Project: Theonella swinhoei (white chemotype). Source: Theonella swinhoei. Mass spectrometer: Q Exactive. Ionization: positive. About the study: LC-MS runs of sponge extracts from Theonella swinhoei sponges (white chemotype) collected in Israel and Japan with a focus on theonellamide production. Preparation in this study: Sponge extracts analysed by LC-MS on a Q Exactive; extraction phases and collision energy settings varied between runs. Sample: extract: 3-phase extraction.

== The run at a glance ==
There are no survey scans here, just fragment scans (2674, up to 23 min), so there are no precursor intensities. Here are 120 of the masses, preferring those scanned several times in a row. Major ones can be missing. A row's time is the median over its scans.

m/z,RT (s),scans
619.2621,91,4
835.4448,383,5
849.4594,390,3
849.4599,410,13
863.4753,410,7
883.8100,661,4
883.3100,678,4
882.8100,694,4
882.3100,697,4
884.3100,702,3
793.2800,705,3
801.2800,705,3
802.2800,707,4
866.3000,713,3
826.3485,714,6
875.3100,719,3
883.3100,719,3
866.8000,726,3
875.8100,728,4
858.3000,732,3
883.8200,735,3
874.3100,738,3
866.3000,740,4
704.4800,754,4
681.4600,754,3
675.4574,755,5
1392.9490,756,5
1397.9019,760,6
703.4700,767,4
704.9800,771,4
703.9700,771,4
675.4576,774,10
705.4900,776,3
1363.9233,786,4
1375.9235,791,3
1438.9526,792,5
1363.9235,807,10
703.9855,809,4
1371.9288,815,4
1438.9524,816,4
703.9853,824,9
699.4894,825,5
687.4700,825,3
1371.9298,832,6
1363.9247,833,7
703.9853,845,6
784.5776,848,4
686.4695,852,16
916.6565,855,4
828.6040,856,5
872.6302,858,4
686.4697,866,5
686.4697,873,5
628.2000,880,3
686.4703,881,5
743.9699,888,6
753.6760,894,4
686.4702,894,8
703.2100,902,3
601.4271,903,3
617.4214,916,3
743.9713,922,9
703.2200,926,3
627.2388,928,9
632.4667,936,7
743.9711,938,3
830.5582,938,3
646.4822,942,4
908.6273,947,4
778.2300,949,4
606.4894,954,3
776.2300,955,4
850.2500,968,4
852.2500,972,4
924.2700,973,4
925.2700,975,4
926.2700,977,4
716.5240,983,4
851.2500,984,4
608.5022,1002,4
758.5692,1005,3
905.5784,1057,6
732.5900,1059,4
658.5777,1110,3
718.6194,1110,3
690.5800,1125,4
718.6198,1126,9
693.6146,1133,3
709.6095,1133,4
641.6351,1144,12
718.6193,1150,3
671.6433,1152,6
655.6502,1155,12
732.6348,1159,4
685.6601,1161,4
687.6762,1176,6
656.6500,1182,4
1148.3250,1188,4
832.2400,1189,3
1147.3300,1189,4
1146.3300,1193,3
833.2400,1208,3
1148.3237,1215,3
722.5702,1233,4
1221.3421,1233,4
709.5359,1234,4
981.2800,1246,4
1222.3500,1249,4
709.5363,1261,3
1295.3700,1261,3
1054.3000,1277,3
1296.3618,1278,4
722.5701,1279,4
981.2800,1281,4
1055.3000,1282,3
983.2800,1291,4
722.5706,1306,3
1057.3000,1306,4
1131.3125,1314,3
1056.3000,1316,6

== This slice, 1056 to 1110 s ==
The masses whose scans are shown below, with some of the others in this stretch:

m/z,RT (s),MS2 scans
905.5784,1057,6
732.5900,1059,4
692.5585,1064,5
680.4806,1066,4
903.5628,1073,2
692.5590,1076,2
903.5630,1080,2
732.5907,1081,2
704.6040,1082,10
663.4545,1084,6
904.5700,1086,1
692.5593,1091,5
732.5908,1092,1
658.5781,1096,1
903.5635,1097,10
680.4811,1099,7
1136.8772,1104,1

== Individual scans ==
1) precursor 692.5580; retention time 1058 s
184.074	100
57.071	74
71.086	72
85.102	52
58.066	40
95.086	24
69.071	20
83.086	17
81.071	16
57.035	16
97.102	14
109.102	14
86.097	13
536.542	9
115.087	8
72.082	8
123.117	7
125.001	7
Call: ether phosphatidylcholine; PC O-30:0; C38H78NO7P; [M+H]+.
Peaks:
- 57.035 C3H5O+
- 57.071 C4H9+
- 58.066 C3H8N+
- 69.071 C5H9+
- 71.086 C5H11+
- 72.082 C4H10N+
- 81.071 C6H9+
- 83.086 C6H11+
- 85.102 C6H13+
- 86.097 C5H12N+
- 95.086 C7H11+
- 97.102 C7H13+
- 109.102 C8H13+
- 123.117 C9H15+
- 125.001 C2H6O4P+
- 184.074 C5H15NO4P+
- 536.542 C35H70NO2+ (loss of C3H9O5P)

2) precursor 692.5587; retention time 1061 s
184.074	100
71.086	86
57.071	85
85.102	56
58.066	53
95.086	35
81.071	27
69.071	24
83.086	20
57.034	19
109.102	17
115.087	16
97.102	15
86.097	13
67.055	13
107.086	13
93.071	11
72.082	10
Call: Lipid: PC O-30:0 (C38H78NO7P, [M+H]+). Sum composition; the individual chains are not resolved.
Peaks:
- 57.034 C3H5O+
- 57.071 C4H9+
- 58.066 C3H8N+
- 67.055 C5H7+
- 69.071 C5H9+
- 71.086 C5H11+
- 72.082 C4H10N+
- 81.071 C6H9+
- 83.086 C6H11+
- 85.102 C6H13+
- 86.097 C5H12N+
- 93.071 C7H9+
- 95.086 C7H11+
- 97.102 C7H13+
- 107.086 C8H11+
- 109.102 C8H13+
- 184.074 C5H15NO4P+

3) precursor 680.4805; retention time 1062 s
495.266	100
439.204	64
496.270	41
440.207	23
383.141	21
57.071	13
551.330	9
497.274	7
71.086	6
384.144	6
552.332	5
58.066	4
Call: Likely Tris(2,4-di-tert-butylphenyl)phosphate, CC(C)(C)c1ccc(OP(=O)(Oc2ccc(C(C)(C)C)cc2C(C)(C)C)Oc2ccc(C(C)(C)C)cc2C(C)(C)C)c(C(C)(C)C)c1 (C42H63O4P, [M+NH4]+). Estimated probability 0.75. Class: Organic phosphoric acids and derivatives. A better scan would help confirm this.
Peaks:
- 57.071 C4H9+
- 71.086 C5H11+
- 383.141 C22H24O4P+
- 439.204 C26H32O4P+
- 495.266 C30H40O4P+ (loss of C12H27N)
- 551.330 C34H48O4P+ (loss of C8H19N)
Ranked candidates for C42H63O4P [M+NH4]+:
- Tris(2,4-di-tert-butylphenyl)phosphate, CC(C)(C)c1ccc(OP(=O)(Oc2ccc(C(C)(C)C)cc2C(C)(C)C)Oc2ccc(C(C)(C)C)cc2C(C)(C)C)c(C(C)(C)C)c1, p=75%
- other, p=25%

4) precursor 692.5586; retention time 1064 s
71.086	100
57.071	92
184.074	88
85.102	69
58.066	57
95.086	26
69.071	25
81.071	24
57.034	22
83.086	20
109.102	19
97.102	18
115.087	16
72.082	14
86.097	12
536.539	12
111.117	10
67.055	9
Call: ether phosphatidylcholine; PC O-30:0; C38H78NO7P; [M+H]+.
Peaks:
- 57.034 C3H5O+
- 57.071 C4H9+
- 58.066 C3H8N+
- 67.055 C5H7+
- 69.071 C5H9+
- 71.086 C5H11+
- 72.082 C4H10N+
- 81.071 C6H9+
- 83.086 C6H11+
- 85.102 C6H13+
- 86.097 C5H12N+
- 95.086 C7H11+
- 97.102 C7H13+
- 109.102 C8H13+
- 111.117 C8H15+
- 184.074 C5H15NO4P+

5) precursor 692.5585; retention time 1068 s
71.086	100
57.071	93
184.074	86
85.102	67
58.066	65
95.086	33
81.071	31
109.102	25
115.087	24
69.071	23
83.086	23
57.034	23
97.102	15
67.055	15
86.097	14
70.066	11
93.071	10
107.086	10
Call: [M+H]+ of PC O-30:0, C38H78NO7P (rule-based lipid annotation).
Peaks:
- 57.034 C3H5O+
- 57.071 C4H9+
- 58.066 C3H8N+
- 67.055 C5H7+
- 69.071 C5H9+
- 70.066 C4H8N+
- 71.086 C5H11+
- 81.071 C6H9+
- 83.086 C6H11+
- 85.102 C6H13+
- 86.097 C5H12N+
- 93.071 C7H9+
- 95.086 C7H11+
- 97.102 C7H13+
- 107.086 C8H11+
- 109.102 C8H13+
- 184.074 C5H15NO4P+

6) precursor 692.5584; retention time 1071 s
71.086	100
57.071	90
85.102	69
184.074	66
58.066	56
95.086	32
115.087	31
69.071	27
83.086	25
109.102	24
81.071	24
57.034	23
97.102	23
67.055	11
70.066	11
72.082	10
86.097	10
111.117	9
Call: ether phosphatidylcholine; PC O-30:0; C38H78NO7P; [M+H]+.
Peaks:
- 57.034 C3H5O+
- 57.071 C4H9+
- 58.066 C3H8N+
- 67.055 C5H7+
- 69.071 C5H9+
- 70.066 C4H8N+
- 71.086 C5H11+
- 72.082 C4H10N+
- 81.071 C6H9+
- 83.086 C6H11+
- 85.102 C6H13+
- 86.097 C5H12N+
- 95.086 C7H11+
- 97.102 C7H13+
- 109.102 C8H13+
- 111.117 C8H15+
- 184.074 C5H15NO4P+

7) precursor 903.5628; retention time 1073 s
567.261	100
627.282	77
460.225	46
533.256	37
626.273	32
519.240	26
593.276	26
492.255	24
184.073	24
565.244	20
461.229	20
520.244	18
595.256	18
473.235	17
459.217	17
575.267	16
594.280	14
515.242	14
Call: Likely formula C55H74N4O7 ([M+H]+, ion C55H75N4O7+). Estimated probability 0.95.
Peaks:
- 459.217 C29H31O5+
- 460.225 C27H30N3O4+
- 492.255 C33H34NO3+
- 515.242 C30H33N3O5+•
- 520.244 C29H34N3O6+
- 567.261 C33H35N4O5+
- 575.267 C35H35N4O4+
- 593.276 C35H37N4O5+
- 595.256 C34H35N4O6+
- 627.282 C35H39N4O7+
Ranked candidates for C55H74N4O7 [M+H]+:
- C=Cc1c(C)c2cc3nc(c4c5nc(cc6[nH]c(cc1[nH]2)c(C)c6CC)C(C)=C5C(=O)OC4(O)C(=O)OC)C(CCC(=O)OCC=C(C)CCCC(C)CCCC(C)CCCC(C)C)C3C, p=10%
- other, p=90%

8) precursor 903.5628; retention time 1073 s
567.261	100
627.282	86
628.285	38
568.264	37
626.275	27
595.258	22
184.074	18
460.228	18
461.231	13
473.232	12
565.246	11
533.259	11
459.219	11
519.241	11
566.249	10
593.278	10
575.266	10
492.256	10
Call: Likely formula C55H74N4O7 ([M+H]+, ion C55H75N4O7+). Estimated probability 0.93. Class: Tetrapyrroles and derivatives.
Peaks:
- 460.228 C32H30NO2+
- 461.231 C24H33N2O7+
- 492.256 C33H34NO3+
- 565.246 C33H33N4O5+
- 567.261 C33H35N4O5+
- 575.266 C35H35N4O4+
- 593.278 C35H37N4O5+
- 595.258 C34H35N4O6+
- 626.275 C35H38N4O7+•
- 627.282 C35H39N4O7+
Ranked candidates for C55H74N4O7 [M+H]+:
- C=Cc1c(C)c2cc3nc(c4c5nc(cc6[nH]c(cc1[nH]2)c(C)c6CC)C(C)=C5C(=O)OC4(O)C(=O)OC)C(CCC(=O)OCC=C(C)CCCC(C)CCCC(C)CCCC(C)C)C3C, p=10%
- other, p=90%

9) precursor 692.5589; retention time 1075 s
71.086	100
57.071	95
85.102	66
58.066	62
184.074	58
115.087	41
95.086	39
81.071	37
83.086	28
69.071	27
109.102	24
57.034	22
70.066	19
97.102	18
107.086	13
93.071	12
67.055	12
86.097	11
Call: Lipid: PC O-30:0 (C38H78NO7P, [M+H]+).
Peaks:
- 57.034 C3H5O+
- 57.071 C4H9+
- 58.066 C3H8N+
- 67.055 C5H7+
- 69.071 C5H9+
- 70.066 C4H8N+
- 71.086 C5H11+
- 81.071 C6H9+
- 83.086 C6H11+
- 85.102 C6H13+
- 86.097 C5H12N+
- 93.071 C7H9+
- 95.086 C7H11+
- 97.102 C7H13+
- 107.086 C8H11+
- 109.102 C8H13+
- 184.074 C5H15NO4P+

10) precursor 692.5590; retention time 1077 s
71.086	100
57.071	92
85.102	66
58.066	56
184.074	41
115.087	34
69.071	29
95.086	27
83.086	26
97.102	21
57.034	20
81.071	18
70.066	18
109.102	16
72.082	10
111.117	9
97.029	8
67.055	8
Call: Tentatively the lipid PE O-33:0 (C38H78NO7P, [M+H]+). A better scan would help confirm this. Estimated probability 0.66.
Peaks:
- 57.034 C3H5O+
- 57.071 C4H9+
- 58.066 C3H8N+
- 67.055 C5H7+
- 69.071 C5H9+
- 70.066 C4H8N+
- 71.086 C5H11+
- 72.082 C4H10N+
- 81.071 C6H9+
- 83.086 C6H11+
- 85.102 C6H13+
- 95.086 C7H11+
- 97.029 C5H5O2+
- 97.102 C7H13+
- 109.102 C8H13+
- 111.117 C8H15+
- 184.074 C5H15NO4P+

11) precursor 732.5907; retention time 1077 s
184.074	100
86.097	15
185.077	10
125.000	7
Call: Level 3: PC O-33:1 | C41H82NO7P | [M+H]+.
Peaks:
- 86.097 C5H12N+
- 125.000 C2H6O4P+
- 184.074 C5H15NO4P+

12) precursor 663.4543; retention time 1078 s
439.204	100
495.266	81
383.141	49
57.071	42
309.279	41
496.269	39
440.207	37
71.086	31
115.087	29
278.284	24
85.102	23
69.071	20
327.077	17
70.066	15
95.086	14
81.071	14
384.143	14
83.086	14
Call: Fragments with one fitting formula: 115.087 C5H11N2O+, 95.086 C7H11+, 85.102 C6H13+, 83.086 C6H11+, 81.071 C6H9+, 71.086 C5H11+, 70.066 C4H8N+, 69.071 C5H9+. Commonly read as 70.066 (proline immonium), though other structures fit. Formula: undetermined. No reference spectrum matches.

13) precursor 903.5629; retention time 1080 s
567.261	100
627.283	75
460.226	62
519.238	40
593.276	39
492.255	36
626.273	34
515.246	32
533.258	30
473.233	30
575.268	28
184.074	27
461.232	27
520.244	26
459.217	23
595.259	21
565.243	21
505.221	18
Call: Likely formula C55H74N4O7 ([M+H]+, ion C55H75N4O7+). Estimated probability 0.95.
Peaks:
- 460.226 C27H30N3O4+
- 492.255 C33H34NO3+
- 505.221 C28H31N3O6+•
- 567.261 C33H35N4O5+
- 575.268 C35H35N4O4+
- 593.276 C35H37N4O5+
- 595.259 C34H35N4O6+
- 627.283 C35H39N4O7+
Ranked candidates for C55H74N4O7 [M+H]+:
- C=Cc1c(C)c2cc3nc(c4c5nc(cc6[nH]c(cc1[nH]2)c(C)c6CC)C(C)=C5C(=O)OC4(O)C(=O)OC)C(CCC(=O)OCC=C(C)CCCC(C)CCCC(C)CCCC(C)C)C3C, p=10%
- other, p=90%

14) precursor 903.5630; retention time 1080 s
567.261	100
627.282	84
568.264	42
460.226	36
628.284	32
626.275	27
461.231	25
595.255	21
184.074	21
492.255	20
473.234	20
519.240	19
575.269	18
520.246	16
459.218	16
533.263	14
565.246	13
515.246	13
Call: Likely formula C55H74N4O7 ([M+H]+, ion C55H75N4O7+). Estimated probability 0.94. Class: Tetrapyrroles and derivatives.
Peaks:
- 460.226 C27H30N3O4+
- 461.231 C24H33N2O7+
- 492.255 C33H34NO3+
- 520.246 C29H34N3O6+
- 565.246 C33H33N4O5+
- 567.261 C33H35N4O5+
- 595.255 C34H35N4O6+
- 626.275 C35H38N4O7+•
- 627.282 C35H39N4O7+
Ranked candidates for C55H74N4O7 [M+H]+:
- C=Cc1c(C)c2cc3nc(c4c5nc(cc6[nH]c(cc1[nH]2)c(C)c6CC)C(C)=C5C(=O)OC4(O)C(=O)OC)C(CCC(=O)OCC=C(C)CCCC(C)CCCC(C)CCCC(C)C)C3C, p=10%
- other, p=90%

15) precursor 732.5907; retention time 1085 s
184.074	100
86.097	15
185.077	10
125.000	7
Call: ether phosphatidylcholine; PC O-33:1; C41H82NO7P; [M+H]+.
Peaks:
- 86.097 C5H12N+
- 125.000 C2H6O4P+
- 184.074 C5H15NO4P+

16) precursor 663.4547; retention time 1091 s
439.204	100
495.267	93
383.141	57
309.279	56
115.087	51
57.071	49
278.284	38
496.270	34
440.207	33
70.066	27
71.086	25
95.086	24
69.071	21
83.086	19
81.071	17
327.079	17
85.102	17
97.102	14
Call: Fragments with one fitting formula: 115.087 C5H11N2O+, 97.102 C7H13+, 95.086 C7H11+, 85.102 C6H13+, 83.086 C6H11+, 81.071 C6H9+, 71.086 C5H11+, 70.066 C4H8N+, 69.071 C5H9+. Commonly read as 70.066 (proline immonium), though other structures fit. Formula: undetermined. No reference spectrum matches.

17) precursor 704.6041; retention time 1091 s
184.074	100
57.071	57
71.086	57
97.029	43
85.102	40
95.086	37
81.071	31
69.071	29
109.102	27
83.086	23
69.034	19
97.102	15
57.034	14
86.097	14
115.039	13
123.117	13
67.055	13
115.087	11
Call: Fragments with one fitting formula: 123.117 C9H15+, 115.087 C5H11N2O+, 115.039 C5H7O3+, 109.102 C8H13+, 97.102 C7H13+, 97.029 C5H5O2+, 95.086 C7H11+, 86.097 C5H12N+, 85.102 C6H13+, 83.086 C6H11+, 81.071 C6H9+, 71.086 C5H11+, 69.071 C5H9+, 69.034 C4H5O+, 67.055 C5H7+, 57.071 C4H9+, 57.034 C3H5O+. Formula: undetermined. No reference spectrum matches.

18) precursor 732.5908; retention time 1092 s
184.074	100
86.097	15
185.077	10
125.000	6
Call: ether phosphatidylcholine; PC O-33:1; C41H82NO7P; [M+H]+.
Peaks:
- 86.097 C5H12N+
- 125.000 C2H6O4P+
- 184.074 C5H15NO4P+

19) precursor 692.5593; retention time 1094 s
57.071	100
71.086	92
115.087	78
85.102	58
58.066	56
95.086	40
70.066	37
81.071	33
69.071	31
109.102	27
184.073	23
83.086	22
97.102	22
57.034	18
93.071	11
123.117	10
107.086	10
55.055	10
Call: Fragments with one fitting formula: 123.117 C9H15+, 115.087 C5H11N2O+, 109.102 C8H13+, 107.086 C8H11+, 97.102 C7H13+, 95.086 C7H11+, 93.071 C7H9+, 85.102 C6H13+, 83.086 C6H11+, 81.071 C6H9+, 71.086 C5H11+, 70.066 C4H8N+, 69.071 C5H9+. Commonly read as 70.066 (proline immonium), though other structures fit. Formula: undetermined. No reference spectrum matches.

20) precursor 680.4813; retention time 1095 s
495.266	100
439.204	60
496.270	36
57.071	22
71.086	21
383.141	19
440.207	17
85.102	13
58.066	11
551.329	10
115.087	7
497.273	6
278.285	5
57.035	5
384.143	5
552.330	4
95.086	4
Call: Best ion formula, uncertain: C42H67NO4P+. Another ion of the same compound would help confirm this. Estimated probability 0.58.
Peaks:
- 57.035 C3H5O+
- 57.071 C4H9+
- 71.086 C5H11+
- 85.102 C6H13+
- 95.086 C7H11+
- 278.285 C19H36N+
- 383.141 C22H24O4P+
- 439.204 C26H32O4P+
- 495.266 C30H40O4P+ (loss of C12H27N)
- 551.329 C34H48O4P+ (loss of C8H19N)

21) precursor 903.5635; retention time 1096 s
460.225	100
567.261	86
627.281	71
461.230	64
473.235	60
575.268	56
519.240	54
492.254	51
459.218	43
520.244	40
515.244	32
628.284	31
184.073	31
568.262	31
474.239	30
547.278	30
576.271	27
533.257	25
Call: Formula: undetermined. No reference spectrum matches.

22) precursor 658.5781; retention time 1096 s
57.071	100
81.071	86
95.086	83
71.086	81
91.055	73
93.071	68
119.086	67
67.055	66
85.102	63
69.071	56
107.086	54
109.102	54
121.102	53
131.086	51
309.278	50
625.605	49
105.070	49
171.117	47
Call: Candidate ion formulas, none certain: C42H76NO4+ 0.62. Assuming C42H76NO4+: fragment formulas: 171.117 C13H15+, 131.086 C10H11+, 119.086 C9H11+, 109.102 C8H13+, 107.086 C8H11+, 105.070 C8H9+, 95.086 C7H11+, 93.071 C7H9+, 91.055 C7H7+, 85.102 C6H13+, 81.071 C6H9+, 71.086 C5H11+, 69.071 C5H9+, 67.055 C5H7+, 57.071 C4H9+. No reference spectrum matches.

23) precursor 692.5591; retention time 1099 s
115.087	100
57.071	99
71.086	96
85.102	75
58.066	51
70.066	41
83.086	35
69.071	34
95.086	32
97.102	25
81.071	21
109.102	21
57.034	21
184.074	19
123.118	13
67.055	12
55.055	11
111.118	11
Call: Fragments with one fitting formula: 123.118 C9H15+, 115.087 C5H11N2O+, 111.118 C8H15+, 109.102 C8H13+, 97.102 C7H13+, 95.086 C7H11+, 85.102 C6H13+, 83.086 C6H11+, 81.071 C6H9+, 71.086 C5H11+, 70.066 C4H8N+, 69.071 C5H9+, 67.055 C5H7+, 58.066 C3H8N+, 57.034 C3H5O+, 55.055 C4H7+. Commonly read as 70.066 (proline immonium), though other structures fit. Formula: undetermined. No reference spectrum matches.

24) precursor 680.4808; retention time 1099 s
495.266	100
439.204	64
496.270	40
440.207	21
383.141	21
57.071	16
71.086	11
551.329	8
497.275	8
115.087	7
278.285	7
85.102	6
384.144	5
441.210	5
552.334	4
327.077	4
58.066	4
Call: Best ion formula, uncertain: C42H67NO4P+. Another ion of the same compound would help confirm this. Estimated probability 0.83.
Peaks:
- 57.071 C4H9+
- 71.086 C5H11+
- 85.102 C6H13+
- 278.285 C19H36N+
- 383.141 C22H24O4P+
- 439.204 C26H32O4P+
- 495.266 C30H40O4P+ (loss of C12H27N)
- 551.329 C34H48O4P+ (loss of C8H19N)

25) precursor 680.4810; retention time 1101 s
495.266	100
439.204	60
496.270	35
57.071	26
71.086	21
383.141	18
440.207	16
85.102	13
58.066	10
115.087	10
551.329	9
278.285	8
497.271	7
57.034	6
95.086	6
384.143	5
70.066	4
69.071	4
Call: Best ion formula, uncertain: C42H67NO4P+. Another ion of the same compound would help confirm this. Estimated probability 0.82.
Peaks:
- 57.034 C3H5O+
- 57.071 C4H9+
- 69.071 C5H9+
- 71.086 C5H11+
- 85.102 C6H13+
- 95.086 C7H11+
- 278.285 C19H36N+
- 383.141 C22H24O4P+
- 439.204 C26H32O4P+
- 495.266 C30H40O4P+ (loss of C12H27N)
- 551.329 C34H48O4P+ (loss of C8H19N)

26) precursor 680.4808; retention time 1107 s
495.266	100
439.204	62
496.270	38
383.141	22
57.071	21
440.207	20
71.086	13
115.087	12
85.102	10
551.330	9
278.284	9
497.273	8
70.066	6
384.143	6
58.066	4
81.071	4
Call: Best ion formula, uncertain: C42H67NO4P+. Another ion of the same compound would help confirm this. Estimated probability 0.78.
Peaks:
- 57.071 C4H9+
- 71.086 C5H11+
- 81.071 C6H9+
- 85.102 C6H13+
- 278.284 C19H36N+
- 383.141 C22H24O4P+
- 439.204 C26H32O4P+
- 495.266 C30H40O4P+ (loss of C12H27N)
- 551.330 C34H48O4P+ (loss of C8H19N)

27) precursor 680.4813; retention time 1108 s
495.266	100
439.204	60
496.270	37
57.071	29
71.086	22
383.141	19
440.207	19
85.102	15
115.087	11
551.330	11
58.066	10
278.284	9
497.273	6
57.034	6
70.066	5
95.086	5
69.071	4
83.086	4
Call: Best ion formula, uncertain: C42H67NO4P+. Another ion of the same compound would help confirm this. Estimated probability 0.67.
Peaks:
- 57.034 C3H5O+
- 57.071 C4H9+
- 69.071 C5H9+
- 71.086 C5H11+
- 83.086 C6H11+
- 85.102 C6H13+
- 95.086 C7H11+
- 278.284 C19H36N+
- 383.141 C22H24O4P+
- 439.204 C26H32O4P+
- 495.266 C30H40O4P+ (loss of C12H27N)
- 551.330 C34H48O4P+ (loss of C8H19N)

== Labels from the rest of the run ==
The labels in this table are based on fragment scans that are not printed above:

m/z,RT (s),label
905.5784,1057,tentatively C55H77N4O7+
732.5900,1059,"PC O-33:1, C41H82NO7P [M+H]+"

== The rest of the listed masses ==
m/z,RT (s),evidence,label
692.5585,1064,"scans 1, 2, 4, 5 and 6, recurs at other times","PC O-30:0, C38H78NO7P [M+H]+ (perhaps background, or a peak's tail)"
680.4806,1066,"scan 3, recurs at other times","likely Tris(2,4-di-tert-butylphenyl)phosphate, C42H63O4P [M+NH4]+, usually a lab contaminant (perhaps background, or a peak's tail)"
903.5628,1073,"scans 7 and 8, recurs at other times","probably C55H74N4O7 [M+H]+ (perhaps background, or a peak's tail)"
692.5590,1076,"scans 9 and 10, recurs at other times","PC O-30:0, C38H78NO7P [M+H]+ (perhaps background, or a peak's tail)"
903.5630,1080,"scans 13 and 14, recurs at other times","probably C55H74N4O7 [M+H]+ (perhaps background, or a peak's tail)"
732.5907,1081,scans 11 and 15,"PC O-33:1, C41H82NO7P [M+H]+"
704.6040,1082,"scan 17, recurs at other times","unlabelled (perhaps background, or a peak's tail)"
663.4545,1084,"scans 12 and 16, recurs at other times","unlabelled (perhaps background, or a peak's tail)"
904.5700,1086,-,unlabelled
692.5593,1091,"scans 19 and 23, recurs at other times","unlabelled (perhaps background, or a peak's tail)"
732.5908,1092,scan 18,"PC O-33:1, C41H82NO7P [M+H]+"
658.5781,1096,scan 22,unlabelled
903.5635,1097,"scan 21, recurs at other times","unlabelled (perhaps background, or a peak's tail)"
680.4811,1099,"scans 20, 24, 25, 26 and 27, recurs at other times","tentatively C42H67NO4P+ (perhaps background, or a peak's tail)"
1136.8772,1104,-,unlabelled